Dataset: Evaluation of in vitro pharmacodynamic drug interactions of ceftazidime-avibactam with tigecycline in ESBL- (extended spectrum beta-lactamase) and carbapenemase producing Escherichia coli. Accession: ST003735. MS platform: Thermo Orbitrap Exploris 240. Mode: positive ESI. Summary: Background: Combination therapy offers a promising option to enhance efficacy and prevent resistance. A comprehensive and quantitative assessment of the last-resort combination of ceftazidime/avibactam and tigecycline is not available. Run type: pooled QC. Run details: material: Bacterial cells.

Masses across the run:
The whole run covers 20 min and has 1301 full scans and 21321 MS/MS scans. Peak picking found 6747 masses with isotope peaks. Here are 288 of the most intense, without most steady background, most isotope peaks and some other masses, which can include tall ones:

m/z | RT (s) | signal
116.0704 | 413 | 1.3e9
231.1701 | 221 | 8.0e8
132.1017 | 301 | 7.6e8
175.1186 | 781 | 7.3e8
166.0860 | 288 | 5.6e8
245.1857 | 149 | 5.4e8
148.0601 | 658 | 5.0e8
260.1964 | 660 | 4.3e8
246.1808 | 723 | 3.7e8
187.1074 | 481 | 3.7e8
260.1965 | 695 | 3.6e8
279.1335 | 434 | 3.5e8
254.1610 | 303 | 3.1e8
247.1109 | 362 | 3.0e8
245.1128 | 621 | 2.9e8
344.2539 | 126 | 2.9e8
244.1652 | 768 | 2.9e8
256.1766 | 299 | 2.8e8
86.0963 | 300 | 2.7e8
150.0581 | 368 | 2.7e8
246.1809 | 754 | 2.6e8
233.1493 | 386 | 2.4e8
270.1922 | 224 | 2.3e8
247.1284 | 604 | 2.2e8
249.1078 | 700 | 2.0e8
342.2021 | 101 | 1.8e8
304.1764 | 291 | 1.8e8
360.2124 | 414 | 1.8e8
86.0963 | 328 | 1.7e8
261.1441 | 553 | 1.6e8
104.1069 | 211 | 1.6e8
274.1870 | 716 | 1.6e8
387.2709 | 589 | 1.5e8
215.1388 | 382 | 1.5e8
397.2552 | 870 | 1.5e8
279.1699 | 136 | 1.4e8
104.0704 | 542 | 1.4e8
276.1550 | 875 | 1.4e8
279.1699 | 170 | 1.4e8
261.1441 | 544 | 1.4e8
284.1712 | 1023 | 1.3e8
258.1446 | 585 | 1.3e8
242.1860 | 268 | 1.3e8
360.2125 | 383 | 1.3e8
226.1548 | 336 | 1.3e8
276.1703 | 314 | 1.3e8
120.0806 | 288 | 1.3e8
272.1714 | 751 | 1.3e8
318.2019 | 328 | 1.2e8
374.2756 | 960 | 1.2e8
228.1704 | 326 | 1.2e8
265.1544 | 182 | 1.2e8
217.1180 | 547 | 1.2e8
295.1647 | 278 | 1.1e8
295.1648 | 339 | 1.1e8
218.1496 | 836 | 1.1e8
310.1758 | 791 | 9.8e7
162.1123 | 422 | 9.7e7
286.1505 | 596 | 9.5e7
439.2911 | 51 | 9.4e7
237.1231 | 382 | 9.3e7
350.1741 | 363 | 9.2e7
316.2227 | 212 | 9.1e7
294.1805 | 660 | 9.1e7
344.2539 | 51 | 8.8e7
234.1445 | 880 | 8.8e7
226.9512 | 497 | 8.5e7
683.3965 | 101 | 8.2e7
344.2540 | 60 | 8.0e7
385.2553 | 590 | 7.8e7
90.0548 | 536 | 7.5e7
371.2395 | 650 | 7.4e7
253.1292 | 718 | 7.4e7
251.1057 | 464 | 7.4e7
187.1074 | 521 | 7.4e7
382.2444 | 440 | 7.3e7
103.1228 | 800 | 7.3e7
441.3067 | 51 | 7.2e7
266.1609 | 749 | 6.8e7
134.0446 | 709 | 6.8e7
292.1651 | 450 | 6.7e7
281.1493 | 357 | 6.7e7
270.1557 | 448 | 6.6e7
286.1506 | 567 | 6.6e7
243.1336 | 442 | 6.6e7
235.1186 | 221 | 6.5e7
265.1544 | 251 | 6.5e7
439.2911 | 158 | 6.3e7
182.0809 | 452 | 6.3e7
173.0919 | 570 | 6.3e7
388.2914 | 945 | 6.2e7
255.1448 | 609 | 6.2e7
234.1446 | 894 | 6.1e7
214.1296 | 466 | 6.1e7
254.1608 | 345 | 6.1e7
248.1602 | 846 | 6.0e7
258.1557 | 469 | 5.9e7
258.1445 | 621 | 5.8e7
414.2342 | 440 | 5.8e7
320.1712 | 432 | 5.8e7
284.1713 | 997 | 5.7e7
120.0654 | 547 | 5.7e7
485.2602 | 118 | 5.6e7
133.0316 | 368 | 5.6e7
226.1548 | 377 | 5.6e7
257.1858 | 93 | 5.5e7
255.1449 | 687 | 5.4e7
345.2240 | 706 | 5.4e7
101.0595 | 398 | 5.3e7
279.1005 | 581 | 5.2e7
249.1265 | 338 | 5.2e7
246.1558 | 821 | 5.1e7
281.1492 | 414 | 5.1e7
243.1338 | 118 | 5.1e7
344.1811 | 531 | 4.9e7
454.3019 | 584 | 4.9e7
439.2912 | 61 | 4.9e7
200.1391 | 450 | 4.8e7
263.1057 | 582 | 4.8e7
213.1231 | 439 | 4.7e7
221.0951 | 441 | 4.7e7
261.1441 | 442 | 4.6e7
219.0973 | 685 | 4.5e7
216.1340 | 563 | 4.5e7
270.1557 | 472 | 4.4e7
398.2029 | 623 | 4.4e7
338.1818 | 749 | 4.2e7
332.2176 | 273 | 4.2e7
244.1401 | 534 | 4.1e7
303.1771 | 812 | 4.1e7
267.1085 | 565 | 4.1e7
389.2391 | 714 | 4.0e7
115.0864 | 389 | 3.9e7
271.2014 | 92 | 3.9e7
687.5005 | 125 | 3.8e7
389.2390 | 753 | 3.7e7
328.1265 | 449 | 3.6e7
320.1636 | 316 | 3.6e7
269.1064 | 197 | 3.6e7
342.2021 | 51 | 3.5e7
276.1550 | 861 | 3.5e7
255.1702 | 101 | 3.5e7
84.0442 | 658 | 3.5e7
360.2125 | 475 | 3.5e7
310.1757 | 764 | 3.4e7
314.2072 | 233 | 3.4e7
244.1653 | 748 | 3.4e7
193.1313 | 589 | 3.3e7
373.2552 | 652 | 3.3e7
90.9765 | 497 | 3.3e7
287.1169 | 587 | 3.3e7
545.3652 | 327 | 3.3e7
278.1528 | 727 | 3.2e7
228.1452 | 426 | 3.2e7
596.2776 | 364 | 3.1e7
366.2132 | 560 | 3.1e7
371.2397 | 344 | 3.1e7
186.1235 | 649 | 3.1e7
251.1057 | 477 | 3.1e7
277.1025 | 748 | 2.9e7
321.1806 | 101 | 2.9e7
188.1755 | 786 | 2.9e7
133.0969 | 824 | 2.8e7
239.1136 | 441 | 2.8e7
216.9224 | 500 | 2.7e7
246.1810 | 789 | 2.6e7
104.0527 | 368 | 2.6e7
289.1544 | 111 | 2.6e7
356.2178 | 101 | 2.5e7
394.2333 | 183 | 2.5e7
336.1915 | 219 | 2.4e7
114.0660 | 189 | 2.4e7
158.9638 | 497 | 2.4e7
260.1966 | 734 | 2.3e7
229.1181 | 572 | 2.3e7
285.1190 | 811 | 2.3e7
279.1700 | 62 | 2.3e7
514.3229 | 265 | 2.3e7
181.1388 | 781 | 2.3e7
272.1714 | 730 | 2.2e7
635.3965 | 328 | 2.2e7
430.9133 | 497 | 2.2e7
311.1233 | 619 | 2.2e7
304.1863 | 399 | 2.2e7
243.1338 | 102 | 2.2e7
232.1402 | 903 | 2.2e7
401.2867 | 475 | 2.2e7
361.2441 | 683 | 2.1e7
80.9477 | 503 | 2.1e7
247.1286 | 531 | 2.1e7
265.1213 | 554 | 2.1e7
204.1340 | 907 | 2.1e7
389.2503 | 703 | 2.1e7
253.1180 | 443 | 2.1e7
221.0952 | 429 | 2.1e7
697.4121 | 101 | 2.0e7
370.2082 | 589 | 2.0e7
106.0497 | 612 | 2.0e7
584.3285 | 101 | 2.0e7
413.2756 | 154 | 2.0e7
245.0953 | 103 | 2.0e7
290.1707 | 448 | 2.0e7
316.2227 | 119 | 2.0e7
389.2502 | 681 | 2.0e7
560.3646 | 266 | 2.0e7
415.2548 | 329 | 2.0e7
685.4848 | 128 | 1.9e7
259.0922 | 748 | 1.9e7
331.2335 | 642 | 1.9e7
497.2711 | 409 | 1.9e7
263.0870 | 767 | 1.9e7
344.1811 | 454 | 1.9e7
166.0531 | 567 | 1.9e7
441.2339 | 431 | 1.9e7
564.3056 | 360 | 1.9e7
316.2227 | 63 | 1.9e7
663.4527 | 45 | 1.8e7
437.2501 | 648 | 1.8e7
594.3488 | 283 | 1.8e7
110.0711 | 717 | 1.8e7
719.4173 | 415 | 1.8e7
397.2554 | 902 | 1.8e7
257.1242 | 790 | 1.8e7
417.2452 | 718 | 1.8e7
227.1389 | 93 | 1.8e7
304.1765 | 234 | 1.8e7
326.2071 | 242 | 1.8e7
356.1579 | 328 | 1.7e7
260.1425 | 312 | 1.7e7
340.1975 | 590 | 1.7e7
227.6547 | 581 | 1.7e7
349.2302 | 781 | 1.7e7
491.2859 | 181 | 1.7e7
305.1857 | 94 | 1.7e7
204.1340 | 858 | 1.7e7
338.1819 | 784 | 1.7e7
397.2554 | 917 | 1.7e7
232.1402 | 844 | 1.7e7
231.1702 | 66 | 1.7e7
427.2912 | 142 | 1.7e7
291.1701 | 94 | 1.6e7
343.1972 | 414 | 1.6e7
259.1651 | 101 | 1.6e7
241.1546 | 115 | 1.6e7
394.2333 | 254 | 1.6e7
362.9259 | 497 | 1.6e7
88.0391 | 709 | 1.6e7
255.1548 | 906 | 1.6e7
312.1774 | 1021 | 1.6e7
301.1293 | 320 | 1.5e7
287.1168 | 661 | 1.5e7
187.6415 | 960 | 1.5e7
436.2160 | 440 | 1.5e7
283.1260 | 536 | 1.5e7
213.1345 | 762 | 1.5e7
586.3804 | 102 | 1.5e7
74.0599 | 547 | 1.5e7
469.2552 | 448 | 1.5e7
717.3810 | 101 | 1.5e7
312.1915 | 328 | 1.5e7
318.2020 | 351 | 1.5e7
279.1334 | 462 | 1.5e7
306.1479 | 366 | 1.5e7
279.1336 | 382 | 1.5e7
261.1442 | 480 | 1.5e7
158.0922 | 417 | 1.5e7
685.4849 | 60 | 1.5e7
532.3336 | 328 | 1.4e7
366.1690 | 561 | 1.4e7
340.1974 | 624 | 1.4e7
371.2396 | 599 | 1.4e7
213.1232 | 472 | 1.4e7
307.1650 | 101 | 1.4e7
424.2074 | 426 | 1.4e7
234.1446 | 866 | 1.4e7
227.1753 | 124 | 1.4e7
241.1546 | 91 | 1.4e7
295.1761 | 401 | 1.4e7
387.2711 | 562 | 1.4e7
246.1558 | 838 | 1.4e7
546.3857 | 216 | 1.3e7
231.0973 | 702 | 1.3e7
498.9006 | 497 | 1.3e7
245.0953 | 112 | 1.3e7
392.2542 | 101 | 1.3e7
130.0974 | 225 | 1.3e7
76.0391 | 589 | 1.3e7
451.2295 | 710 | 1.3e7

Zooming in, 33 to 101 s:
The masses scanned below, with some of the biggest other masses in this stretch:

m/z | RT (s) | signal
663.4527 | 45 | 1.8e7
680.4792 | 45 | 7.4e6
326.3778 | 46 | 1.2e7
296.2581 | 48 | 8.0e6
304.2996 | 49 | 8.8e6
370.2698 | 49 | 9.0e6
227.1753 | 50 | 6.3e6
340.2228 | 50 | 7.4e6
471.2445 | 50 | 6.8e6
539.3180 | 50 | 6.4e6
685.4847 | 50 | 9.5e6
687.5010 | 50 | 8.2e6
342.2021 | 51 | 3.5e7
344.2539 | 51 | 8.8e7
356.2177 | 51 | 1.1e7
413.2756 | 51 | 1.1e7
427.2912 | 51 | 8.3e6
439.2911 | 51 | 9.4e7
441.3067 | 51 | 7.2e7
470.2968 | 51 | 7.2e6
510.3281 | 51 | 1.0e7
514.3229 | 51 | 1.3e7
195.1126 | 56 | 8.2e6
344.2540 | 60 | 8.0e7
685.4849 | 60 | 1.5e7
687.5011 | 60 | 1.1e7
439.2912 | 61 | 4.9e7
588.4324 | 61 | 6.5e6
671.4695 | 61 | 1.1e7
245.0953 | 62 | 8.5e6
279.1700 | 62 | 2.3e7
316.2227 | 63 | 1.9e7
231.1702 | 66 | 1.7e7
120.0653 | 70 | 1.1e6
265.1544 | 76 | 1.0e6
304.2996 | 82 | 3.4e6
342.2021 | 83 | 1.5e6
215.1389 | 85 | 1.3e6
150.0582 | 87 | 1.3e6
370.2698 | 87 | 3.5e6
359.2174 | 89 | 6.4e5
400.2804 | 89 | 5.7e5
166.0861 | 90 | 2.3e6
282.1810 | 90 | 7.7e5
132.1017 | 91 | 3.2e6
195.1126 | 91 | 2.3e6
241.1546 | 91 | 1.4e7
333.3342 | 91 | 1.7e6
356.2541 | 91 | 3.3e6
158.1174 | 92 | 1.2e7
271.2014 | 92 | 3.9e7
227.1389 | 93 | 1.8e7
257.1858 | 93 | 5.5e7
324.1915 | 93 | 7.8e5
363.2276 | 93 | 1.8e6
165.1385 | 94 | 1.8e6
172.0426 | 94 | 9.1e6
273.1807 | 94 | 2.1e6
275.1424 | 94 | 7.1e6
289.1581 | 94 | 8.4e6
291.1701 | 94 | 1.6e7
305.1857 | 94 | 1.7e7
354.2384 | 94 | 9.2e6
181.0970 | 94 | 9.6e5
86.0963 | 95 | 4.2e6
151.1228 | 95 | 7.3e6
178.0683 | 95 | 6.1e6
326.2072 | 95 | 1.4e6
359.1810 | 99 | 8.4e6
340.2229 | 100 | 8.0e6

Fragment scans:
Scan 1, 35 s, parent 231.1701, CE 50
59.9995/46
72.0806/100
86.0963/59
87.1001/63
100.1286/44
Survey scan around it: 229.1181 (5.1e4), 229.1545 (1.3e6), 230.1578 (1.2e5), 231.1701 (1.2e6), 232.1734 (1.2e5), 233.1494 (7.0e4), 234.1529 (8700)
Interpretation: C11H23N2O3+; most likely C11H22N2O3 as [M+H]+. No structure assigned. Class: Carboxylic acids and derivatives.
Ranked candidates for C11H22N2O3 [M+H]+:
- Valylleucine, CC(C)CC(NC(=O)C(N)C(C)C)C(=O)O: 0.29
- something else: 0.71
Peaks:
- 86.0963 C5H12N+
- 72.0806 C4H10N+

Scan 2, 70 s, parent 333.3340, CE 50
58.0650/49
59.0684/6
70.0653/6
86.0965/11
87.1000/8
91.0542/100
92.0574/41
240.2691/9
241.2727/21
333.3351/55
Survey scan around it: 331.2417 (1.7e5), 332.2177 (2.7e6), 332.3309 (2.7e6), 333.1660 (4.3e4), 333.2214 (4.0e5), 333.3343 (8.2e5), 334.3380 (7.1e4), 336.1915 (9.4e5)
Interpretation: [M]+ of C23H42N; probably Benzyl-dimethyl-tetradecylammonium, CCCCCCCCCCCCCC[N+](C)(C)Cc1ccccc1 or a near isomer. The selected precursor is its M+1 isotope peak.

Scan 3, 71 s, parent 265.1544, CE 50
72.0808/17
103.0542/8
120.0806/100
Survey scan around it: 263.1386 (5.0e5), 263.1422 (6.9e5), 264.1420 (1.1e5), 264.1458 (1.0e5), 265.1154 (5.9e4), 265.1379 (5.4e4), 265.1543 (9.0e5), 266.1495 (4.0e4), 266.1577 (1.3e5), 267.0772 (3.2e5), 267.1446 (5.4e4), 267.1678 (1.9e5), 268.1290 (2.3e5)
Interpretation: [M+H]+ of C14H20N2O3; probably Phenylalanylvaline, CC(C)C(NC(=O)C(N)Cc1ccccc1)C(=O)O or a near isomer. Class: Carboxylic acids and derivatives.
Peaks:
- 120.0806 C8H10N+
- 103.0542 C8H7+
- 72.0808 C4H10N+

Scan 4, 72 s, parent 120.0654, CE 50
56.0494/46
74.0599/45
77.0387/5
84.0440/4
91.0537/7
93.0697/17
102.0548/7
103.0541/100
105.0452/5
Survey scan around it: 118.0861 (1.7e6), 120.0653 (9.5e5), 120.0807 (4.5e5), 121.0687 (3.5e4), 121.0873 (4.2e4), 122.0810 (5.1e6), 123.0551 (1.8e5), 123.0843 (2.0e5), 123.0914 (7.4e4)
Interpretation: Composition C4H10NO3+; not identified further.

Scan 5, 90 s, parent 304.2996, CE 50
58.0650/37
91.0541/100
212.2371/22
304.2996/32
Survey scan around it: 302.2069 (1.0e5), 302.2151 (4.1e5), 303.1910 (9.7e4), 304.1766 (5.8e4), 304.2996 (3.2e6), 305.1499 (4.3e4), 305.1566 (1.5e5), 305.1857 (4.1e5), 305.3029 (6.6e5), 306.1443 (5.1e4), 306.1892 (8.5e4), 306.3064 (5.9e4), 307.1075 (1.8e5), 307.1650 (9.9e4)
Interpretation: Benzododecinium, CCCCCCCCCCCC[N+](C)(C)Cc1ccccc1 or a close isomer (C21H38N, [M]+). Class: Benzene and substituted derivatives.
Peaks:
- 304.2996 C21H38N+ precursor
- 212.2371 C14H30N+
- 91.0541 C7H7+
- 58.0650 C3H8N+

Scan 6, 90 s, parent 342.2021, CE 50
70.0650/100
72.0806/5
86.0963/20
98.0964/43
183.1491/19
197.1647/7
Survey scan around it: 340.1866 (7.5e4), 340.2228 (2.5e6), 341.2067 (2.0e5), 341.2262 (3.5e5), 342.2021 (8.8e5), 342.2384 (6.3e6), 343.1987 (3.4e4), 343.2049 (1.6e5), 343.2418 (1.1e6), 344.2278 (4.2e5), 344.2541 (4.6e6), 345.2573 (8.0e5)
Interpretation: C16H28N3O5+; most likely C16H27N3O5 as [M+H]+. No structure assigned.
Peaks:
- 197.1647 C11H21N2O+
- 183.1491 C10H19N2O+
- 98.0964 C6H12N+
- 86.0963 C5H12N+
- 72.0806 C4H10N+
- 70.0650 C4H8N+

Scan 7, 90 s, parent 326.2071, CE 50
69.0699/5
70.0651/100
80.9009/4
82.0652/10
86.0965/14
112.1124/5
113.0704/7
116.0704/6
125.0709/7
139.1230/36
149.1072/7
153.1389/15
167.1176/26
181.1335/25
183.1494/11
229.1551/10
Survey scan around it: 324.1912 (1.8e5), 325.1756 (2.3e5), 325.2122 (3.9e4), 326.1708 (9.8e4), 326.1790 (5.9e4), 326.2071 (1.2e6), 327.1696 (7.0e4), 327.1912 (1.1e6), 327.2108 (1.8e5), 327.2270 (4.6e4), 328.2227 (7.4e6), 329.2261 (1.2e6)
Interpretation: C16H28N3O4+; most likely C16H27N3O4 as [M+H]+. No structure assigned.
Peaks:
- 229.1551 C11H21N2O3+
- 183.1494 C10H19N2O+
- 181.1335 C10H17N2O+
- 167.1176 C9H15N2O+
- 153.1389 C9H17N2+
- 149.1072 C9H13N2+
- 139.1230 C8H15N2+
- 125.0709 C6H9N2O+
- 116.0704 C5H10NO2+
- 113.0704 C5H9N2O+
- 112.1124 C7H14N+
- 86.0965 C5H12N+
- 82.0652 C5H8N+
- 70.0651 C4H8N+
- 69.0699 C5H9+

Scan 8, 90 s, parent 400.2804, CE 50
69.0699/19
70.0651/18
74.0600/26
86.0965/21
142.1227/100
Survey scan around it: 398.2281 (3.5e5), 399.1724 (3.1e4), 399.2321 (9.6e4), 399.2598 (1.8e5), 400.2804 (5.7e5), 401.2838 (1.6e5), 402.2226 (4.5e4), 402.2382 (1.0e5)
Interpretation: Formula only (level 4): C20H37N3O5, [M+H]+.
Peaks:
- 142.1227 C8H16NO+
- 86.0965 C5H12N+
- 74.0600 C3H8NO+
- 70.0651 C4H8N+
- 69.0699 C5H9+

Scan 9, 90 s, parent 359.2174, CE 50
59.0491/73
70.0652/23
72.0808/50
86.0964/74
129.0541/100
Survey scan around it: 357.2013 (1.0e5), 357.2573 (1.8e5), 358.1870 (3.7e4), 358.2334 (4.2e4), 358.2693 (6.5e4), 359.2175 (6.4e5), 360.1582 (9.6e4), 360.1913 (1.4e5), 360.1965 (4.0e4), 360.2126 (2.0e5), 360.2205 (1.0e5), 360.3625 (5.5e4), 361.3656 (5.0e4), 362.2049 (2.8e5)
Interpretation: C17H31N2O6+; most likely C17H30N2O6 as [M+H]+. No structure assigned. Class: Carboxylic acids and derivatives.
Peaks:
- 129.0541 C6H9O3+
- 86.0964 C5H12N+
- 72.0808 C4H10N+
- 70.0652 C4H8N+
- 59.0491 C3H7O+

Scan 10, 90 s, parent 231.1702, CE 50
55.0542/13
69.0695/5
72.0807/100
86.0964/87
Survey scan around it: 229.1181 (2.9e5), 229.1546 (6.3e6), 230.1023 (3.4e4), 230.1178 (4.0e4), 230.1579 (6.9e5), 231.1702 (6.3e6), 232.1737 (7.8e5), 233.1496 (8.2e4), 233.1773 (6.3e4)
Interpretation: C11H22N2O3, seen as [M+H]+. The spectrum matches ValylIsoleucine, CCC(C)C(NC(=O)C(N)C(C)C)C(=O)O (MSI level 2). A positional isomer or stereoisomer could give the same spectrum. Compound class: Carboxylic acids and derivatives.
Peaks:
- 86.0964 C5H12N+
- 72.0807 C4H10N+
- 55.0542 C4H7+

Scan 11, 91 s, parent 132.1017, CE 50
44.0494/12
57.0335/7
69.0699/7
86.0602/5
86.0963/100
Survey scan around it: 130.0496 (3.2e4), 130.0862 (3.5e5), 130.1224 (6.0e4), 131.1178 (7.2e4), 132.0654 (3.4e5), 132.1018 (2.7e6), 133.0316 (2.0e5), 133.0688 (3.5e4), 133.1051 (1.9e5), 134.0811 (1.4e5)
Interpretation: [M+H]+ of C6H13NO2. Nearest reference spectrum Leucine, O=C(O)C(N)CC(C)C; the fit is partial, so an isomer is as likely. Could also be Norleucine (CCCCC(N)C(=O)O).
Peaks:
- 86.0963 C5H12N+
- 69.0699 C5H9+
- 44.0494 C2H6N+

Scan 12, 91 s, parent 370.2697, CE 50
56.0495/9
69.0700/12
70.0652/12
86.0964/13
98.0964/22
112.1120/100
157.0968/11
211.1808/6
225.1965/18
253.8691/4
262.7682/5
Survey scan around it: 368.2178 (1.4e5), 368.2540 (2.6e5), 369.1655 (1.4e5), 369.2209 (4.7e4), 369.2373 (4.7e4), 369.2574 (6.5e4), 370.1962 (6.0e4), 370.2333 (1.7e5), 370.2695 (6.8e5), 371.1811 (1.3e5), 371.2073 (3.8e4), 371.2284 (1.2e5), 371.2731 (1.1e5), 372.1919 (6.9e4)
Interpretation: C19H36N3O4+; most likely C19H35N3O4 as [M+H]+. No structure assigned.
Peaks:
- 225.1965 C13H25N2O+
- 211.1808 C12H23N2O+
- 157.0968 C7H13N2O2+
- 112.1120 C7H14N+
- 98.0964 C6H12N+
- 86.0964 C5H12N+
- 70.0652 C4H8N+
- 69.0700 C5H9+
- 56.0495 C3H6N+

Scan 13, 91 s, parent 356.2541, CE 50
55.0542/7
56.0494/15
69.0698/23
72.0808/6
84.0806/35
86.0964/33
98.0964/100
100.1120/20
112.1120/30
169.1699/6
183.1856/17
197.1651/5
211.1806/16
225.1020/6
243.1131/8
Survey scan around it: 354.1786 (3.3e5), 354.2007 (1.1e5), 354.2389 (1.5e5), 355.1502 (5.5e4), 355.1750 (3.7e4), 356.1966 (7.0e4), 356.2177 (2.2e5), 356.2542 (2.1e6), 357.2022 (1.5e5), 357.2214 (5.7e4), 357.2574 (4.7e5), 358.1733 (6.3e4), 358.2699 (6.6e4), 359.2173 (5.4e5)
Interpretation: C18H34N3O4+; most likely C18H33N3O4 as [M+H]+. No structure assigned. Class: Carboxylic acids and derivatives.
Peaks:
- 211.1806 C12H23N2O+
- 197.1651 C11H21N2O+
- 183.1856 C11H23N2+
- 169.1699 C10H21N2+
- 112.1120 C7H14N+
- 100.1120 C6H14N+
- 98.0964 C6H12N+
- 86.0964 C5H12N+
- 84.0806 C5H10N+
- 72.0808 C4H10N+
- 69.0698 C5H9+
- 56.0494 C3H6N+
- 55.0542 C4H7+

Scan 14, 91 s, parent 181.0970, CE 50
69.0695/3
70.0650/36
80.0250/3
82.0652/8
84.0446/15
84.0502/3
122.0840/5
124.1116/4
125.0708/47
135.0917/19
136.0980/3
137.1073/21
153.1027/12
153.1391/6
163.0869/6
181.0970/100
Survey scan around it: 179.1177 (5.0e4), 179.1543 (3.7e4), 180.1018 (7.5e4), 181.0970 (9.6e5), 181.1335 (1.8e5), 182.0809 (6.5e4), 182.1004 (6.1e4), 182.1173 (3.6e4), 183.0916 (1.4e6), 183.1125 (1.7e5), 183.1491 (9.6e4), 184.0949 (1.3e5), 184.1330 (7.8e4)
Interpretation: Composition C9H13N2O2+; not identified further.
Peaks:
- 181.0970 C9H13N2O2+ precursor
- 163.0869 C9H11N2O+
- 153.1027 C8H13N2O+
- 137.1073 C8H13N2+
- 135.0917 C8H11N2+
- 125.0708 C6H9N2O+
- 122.0840 C7H10N2+•
- 84.0446 C4H6NO+
- 82.0652 C5H8N+
- 70.0650 C4H8N+
- 69.0695 C5H9+

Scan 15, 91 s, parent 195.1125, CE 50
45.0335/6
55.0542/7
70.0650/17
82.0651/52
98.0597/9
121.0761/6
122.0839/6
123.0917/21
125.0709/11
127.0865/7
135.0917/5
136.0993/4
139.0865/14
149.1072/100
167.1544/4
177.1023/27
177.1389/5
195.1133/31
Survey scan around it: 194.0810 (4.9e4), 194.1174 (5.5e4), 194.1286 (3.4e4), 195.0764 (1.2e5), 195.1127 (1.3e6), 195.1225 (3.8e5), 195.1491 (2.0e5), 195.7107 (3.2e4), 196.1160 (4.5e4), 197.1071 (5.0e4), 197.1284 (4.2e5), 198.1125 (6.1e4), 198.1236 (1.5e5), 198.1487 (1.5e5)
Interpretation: C10H15N2O2+; most likely C10H14N2O2 as [M+H]+. No structure assigned.
Peaks:
- 195.1133 C10H15N2O2+ precursor
- 177.1023 C10H13N2O+
- 149.1072 C9H13N2+
- 139.0865 C7H11N2O+
- 135.0917 C8H11N2+
- 127.0865 C6H11N2O+
- 125.0709 C6H9N2O+
- 123.0917 C7H11N2+
- 121.0761 C7H9N2+
- 98.0597 C5H8NO+
- 82.0651 C5H8N+
- 70.0650 C4H8N+
- 55.0542 C4H7+
- 45.0335 C2H5O+

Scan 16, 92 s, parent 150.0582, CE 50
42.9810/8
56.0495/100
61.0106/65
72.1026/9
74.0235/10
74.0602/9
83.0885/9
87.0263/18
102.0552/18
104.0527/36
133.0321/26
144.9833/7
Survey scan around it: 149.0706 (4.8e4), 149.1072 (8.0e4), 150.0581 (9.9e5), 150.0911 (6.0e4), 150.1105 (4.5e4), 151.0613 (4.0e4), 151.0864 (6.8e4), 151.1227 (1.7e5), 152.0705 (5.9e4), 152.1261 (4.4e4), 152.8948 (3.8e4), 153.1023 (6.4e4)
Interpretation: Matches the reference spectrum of Methionine. Formula C5H11NO2S, ion [M+H]+, structure CSCCC(N)C(=O)O.
Peaks:
- 133.0321 C5H9O2S+
- 104.0527 C4H10NS+
- 102.0552 C4H8NO2+
- 87.0263 C4H7S+
- 74.0602 C3H8NO+
- 74.0235 C2H4NO2+
- 61.0106 C2H5S+
- 56.0495 C3H6N+

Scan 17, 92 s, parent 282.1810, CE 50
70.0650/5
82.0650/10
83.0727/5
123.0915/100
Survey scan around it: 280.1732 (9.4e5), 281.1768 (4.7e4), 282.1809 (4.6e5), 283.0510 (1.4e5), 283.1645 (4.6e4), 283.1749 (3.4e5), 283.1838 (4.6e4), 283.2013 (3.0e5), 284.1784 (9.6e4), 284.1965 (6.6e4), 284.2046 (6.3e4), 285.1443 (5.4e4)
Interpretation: C14H24N3O3+; most likely C14H23N3O3 as [M+H]+. No structure assigned. Class: Carboxylic acids and derivatives.
Peaks:
- 123.0915 C7H11N2+
- 82.0650 C5H8N+
- 70.0650 C4H8N+

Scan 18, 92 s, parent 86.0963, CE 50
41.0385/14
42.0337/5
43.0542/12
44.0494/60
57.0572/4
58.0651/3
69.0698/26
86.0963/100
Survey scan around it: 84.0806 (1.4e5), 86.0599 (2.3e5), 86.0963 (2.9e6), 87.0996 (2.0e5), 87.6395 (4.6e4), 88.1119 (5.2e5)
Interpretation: Composition C5H12N+; not identified further. Possibly formed in the source.
Peaks:
- 86.0963 C5H12N+ precursor
- 69.0698 C5H9+
- 58.0651 C3H8N+
- 44.0494 C2H6N+
- 43.0542 C3H7+
- 42.0337 C2H4N+
- 41.0385 C3H5+

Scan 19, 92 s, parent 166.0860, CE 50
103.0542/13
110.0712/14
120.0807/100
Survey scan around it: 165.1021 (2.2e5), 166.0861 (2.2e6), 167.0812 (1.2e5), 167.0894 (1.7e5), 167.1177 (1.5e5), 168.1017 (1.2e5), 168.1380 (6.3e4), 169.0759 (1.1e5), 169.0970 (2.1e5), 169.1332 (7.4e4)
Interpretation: Composition C9H12NO2+; not identified further. Class: Carboxylic acids and derivatives. Possibly formed in the source.
Peaks:
- 120.0807 C8H10N+
- 103.0542 C8H7+

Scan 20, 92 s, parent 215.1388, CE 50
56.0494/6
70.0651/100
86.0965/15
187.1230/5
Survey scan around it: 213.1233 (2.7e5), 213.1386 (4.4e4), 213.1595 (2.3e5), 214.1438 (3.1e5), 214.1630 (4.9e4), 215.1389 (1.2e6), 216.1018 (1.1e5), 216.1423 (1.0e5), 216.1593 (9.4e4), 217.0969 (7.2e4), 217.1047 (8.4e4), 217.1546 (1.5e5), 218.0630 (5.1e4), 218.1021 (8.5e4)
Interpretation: [M+H]+ of C10H18N2O3. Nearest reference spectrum H-Pro-Val-OH, CC(C)C(NC(=O)C1CCCN1)C(=O)O; the fit is partial, so an isomer is as likely.
Peaks:
- 86.0965 C5H12N+
- 70.0651 C4H8N+

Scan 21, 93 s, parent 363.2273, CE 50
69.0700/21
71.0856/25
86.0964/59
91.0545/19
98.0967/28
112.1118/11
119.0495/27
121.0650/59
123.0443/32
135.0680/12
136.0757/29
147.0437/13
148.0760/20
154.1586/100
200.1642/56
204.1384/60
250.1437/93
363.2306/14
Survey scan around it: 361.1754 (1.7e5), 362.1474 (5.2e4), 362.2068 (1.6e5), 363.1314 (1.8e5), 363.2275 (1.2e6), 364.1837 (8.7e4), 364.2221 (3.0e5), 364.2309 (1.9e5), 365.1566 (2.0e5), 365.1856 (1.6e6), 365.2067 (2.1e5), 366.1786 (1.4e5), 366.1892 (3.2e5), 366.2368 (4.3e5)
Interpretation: C20H31N2O4+; most likely C20H30N2O4 as [M+H]+. No structure assigned. Class: Carboxylic acids and derivatives.
Ranked candidates for C20H30N2O4 [M+H]+:
- CC(C)CC1NC(CC(C)C)N(C(Cc2ccc(O)cc2)C(=O)O)C1=O (in silico): 0.09
- CCC(C)C1NC(CC(C)C)N(C(Cc2ccc(O)cc2)C(=O)O)C1=O (in silico): 0.03
- something else: 0.88
Peaks:
- 363.2306 C20H31N2O4+ precursor
- 250.1437 C14H20NO3+
- 204.1384 C13H18NO+
- 200.1642 C11H22NO2+
- 154.1586 C10H20N+
- 148.0760 C9H10NO+
- 147.0437 C9H7O2+
- 136.0757 C8H10NO+
- 135.0680 C8H9NO+•
- 123.0443 C7H7O2+
- 121.0650 C8H9O+
- 119.0495 C8H7O+
- 112.1118 C7H14N+
- 98.0967 C6H12N+
- 91.0545 C7H7+
- 86.0964 C5H12N+
- 71.0856 C5H11+
- 69.0700 C5H9+

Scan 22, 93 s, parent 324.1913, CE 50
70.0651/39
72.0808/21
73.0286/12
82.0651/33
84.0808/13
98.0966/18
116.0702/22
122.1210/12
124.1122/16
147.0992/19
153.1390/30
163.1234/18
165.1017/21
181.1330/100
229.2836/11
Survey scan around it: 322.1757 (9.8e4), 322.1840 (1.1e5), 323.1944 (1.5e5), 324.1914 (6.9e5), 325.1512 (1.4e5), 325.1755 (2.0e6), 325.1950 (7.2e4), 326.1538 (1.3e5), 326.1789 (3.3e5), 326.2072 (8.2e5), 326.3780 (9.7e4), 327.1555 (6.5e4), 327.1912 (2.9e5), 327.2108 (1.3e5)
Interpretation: Ion formula probably C16H26N3O4+.
Peaks:
- 181.1330 C10H17N2O+
- 165.1017 C9H13N2O+
- 163.1234 C10H15N2+
- 153.1390 C9H17N2+
- 124.1122 C8H14N+
- 116.0702 C5H10NO2+
- 98.0966 C6H12N+
- 84.0808 C5H10N+
- 82.0651 C5H8N+
- 73.0286 C3H5O2+
- 72.0808 C4H10N+
- 70.0651 C4H8N+

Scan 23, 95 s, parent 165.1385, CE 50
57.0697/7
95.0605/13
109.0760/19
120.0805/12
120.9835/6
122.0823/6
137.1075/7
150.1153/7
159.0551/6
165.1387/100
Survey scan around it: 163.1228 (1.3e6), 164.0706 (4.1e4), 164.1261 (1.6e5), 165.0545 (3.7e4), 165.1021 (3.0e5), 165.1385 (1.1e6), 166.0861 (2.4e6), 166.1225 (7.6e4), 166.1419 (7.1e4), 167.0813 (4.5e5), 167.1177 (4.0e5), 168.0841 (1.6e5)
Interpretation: Composition C10H17N2+; not identified further.
Peaks:
- 165.1387 C10H17N2+ precursor
- 150.1153 C9H14N2+•
- 137.1075 C8H13N2+
- 120.0805 C8H10N+
- 109.0760 C6H9N2+
- 95.0605 C5H7N2+
- 57.0697 C4H9+

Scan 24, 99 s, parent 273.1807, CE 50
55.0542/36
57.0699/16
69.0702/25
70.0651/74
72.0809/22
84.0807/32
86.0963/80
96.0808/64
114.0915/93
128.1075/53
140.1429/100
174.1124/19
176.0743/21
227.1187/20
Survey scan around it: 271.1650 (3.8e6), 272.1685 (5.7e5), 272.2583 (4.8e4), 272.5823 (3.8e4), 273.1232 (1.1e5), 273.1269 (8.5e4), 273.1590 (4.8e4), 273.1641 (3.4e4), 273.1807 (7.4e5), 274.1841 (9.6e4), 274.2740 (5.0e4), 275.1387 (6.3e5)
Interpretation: C13H25N2O4+; most likely C13H24N2O4 as [M+H]+. No structure assigned. Class: Carboxylic acids and derivatives.
Peaks:
- 174.1124 C8H16NO3+
- 140.1429 C9H18N+
- 128.1075 C7H14NO+
- 114.0915 C6H12NO+
- 96.0808 C6H10N+
- 86.0963 C5H12N+
- 84.0807 C5H10N+
- 72.0809 C4H10N+
- 70.0651 C4H8N+
- 69.0702 C5H9+
- 57.0699 C4H9+
- 55.0542 C4H7+

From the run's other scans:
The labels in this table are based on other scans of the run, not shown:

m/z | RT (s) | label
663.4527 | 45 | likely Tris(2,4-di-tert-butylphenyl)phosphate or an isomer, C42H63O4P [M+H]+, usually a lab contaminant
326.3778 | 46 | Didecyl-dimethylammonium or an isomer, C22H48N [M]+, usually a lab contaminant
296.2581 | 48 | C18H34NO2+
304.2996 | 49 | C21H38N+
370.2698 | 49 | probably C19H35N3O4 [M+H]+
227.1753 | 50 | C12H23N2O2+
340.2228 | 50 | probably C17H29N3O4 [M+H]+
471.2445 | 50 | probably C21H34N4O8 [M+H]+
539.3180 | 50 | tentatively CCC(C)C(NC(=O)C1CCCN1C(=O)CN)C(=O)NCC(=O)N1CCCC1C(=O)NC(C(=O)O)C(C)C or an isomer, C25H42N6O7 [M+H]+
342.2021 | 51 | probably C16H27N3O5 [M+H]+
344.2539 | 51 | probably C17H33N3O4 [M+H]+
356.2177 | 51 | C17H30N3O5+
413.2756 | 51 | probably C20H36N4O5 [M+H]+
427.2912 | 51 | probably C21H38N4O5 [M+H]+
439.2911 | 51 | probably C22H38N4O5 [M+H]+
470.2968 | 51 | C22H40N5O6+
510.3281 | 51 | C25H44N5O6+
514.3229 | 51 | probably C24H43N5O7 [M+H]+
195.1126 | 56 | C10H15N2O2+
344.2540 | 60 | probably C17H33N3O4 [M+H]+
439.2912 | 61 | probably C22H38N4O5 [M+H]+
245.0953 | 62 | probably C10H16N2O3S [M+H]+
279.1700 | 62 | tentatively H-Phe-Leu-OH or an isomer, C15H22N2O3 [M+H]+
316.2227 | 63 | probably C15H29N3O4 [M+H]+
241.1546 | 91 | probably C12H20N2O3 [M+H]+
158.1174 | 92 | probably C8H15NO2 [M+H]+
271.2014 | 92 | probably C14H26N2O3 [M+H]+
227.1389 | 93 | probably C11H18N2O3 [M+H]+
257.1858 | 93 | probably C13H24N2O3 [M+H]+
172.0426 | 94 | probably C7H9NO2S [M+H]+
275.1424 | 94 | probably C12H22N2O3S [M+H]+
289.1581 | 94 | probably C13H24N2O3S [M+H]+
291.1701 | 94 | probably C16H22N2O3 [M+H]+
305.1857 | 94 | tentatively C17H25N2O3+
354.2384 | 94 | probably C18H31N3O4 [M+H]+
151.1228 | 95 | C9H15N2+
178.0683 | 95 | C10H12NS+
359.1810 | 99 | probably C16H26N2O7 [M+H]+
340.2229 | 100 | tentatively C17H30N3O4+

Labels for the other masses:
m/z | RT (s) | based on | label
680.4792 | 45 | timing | probably [M+NH4]+ of the molecule that gives 663.4527 (likely Tris(2,4-di-tert-butylphenyl)phosphate or an isomer), usually a lab contaminant
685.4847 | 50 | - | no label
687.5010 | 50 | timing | probably [2M+H]+ of the molecule that gives 344.2539 (C17H33N3O4)
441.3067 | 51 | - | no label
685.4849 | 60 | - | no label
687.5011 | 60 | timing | probably [2M+H]+ of the molecule that gives 344.2540 (C17H33N3O4)
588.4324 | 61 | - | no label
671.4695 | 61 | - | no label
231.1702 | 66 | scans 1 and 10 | putatively ValylIsoleucine or an isomer, C11H22N2O3 [M+H]+
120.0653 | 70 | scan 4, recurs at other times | probably C4H10NO3+ (perhaps background, or a peak's tail)
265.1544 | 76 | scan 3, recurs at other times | likely Phenylalanylvaline or an isomer, C14H20N2O3 [M+H]+ (perhaps background, or a peak's tail)
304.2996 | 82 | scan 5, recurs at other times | Benzododecinium or an isomer, C21H38N [M]+, usually a lab contaminant (perhaps background, or a peak's tail)
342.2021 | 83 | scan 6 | probably C16H27N3O5 [M+H]+
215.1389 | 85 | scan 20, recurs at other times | tentatively H-Pro-Val-OH or an isomer, C10H18N2O3 [M+H]+ (perhaps background, or a peak's tail)
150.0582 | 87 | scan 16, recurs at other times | putatively Methionine, C5H11NO2S [M+H]+ (perhaps background, or a peak's tail)
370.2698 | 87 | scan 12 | probably C19H35N3O4 [M+H]+
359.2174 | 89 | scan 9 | probably C17H30N2O6 [M+H]+
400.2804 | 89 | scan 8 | probably C20H37N3O5 [M+H]+
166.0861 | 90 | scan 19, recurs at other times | C9H12NO2+ (perhaps background, or a peak's tail)
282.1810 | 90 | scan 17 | probably C14H23N3O3 [M+H]+
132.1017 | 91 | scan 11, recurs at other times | tentatively Leucine or an isomer, C6H13NO2 [M+H]+ (perhaps background, or a peak's tail)
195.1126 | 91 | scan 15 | probably C10H14N2O2 [M+H]+
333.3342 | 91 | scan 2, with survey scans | probably an isotope peak of 332.3308
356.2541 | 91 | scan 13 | probably C18H33N3O4 [M+H]+
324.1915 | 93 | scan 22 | tentatively C16H26N3O4+
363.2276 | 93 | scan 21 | probably C20H30N2O4 [M+H]+
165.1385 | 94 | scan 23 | C10H17N2+
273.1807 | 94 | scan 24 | probably C13H24N2O4 [M+H]+
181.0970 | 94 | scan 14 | C9H13N2O2+
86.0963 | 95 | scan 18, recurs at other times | C5H12N+ (perhaps background, or a peak's tail)
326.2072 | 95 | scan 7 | probably C16H27N3O4 [M+H]+

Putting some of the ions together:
- At 45 s, 2 masses probably come from one molecule, likely Tris(2,4-di-tert-butylphenyl)phosphate or an isomer (C42H63O4P), usually a lab contaminant: 663.4527 [M+H]+ and 680.4792 [M+NH4]+.
- At 51 s, 2 masses probably come from one molecule, C17H33N3O4: 344.2539 [M+H]+ and 687.5010 [2M+H]+.
- At 60 s, 2 masses probably come from one molecule, C17H33N3O4: 344.2540 [M+H]+ and 687.5011 [2M+H]+.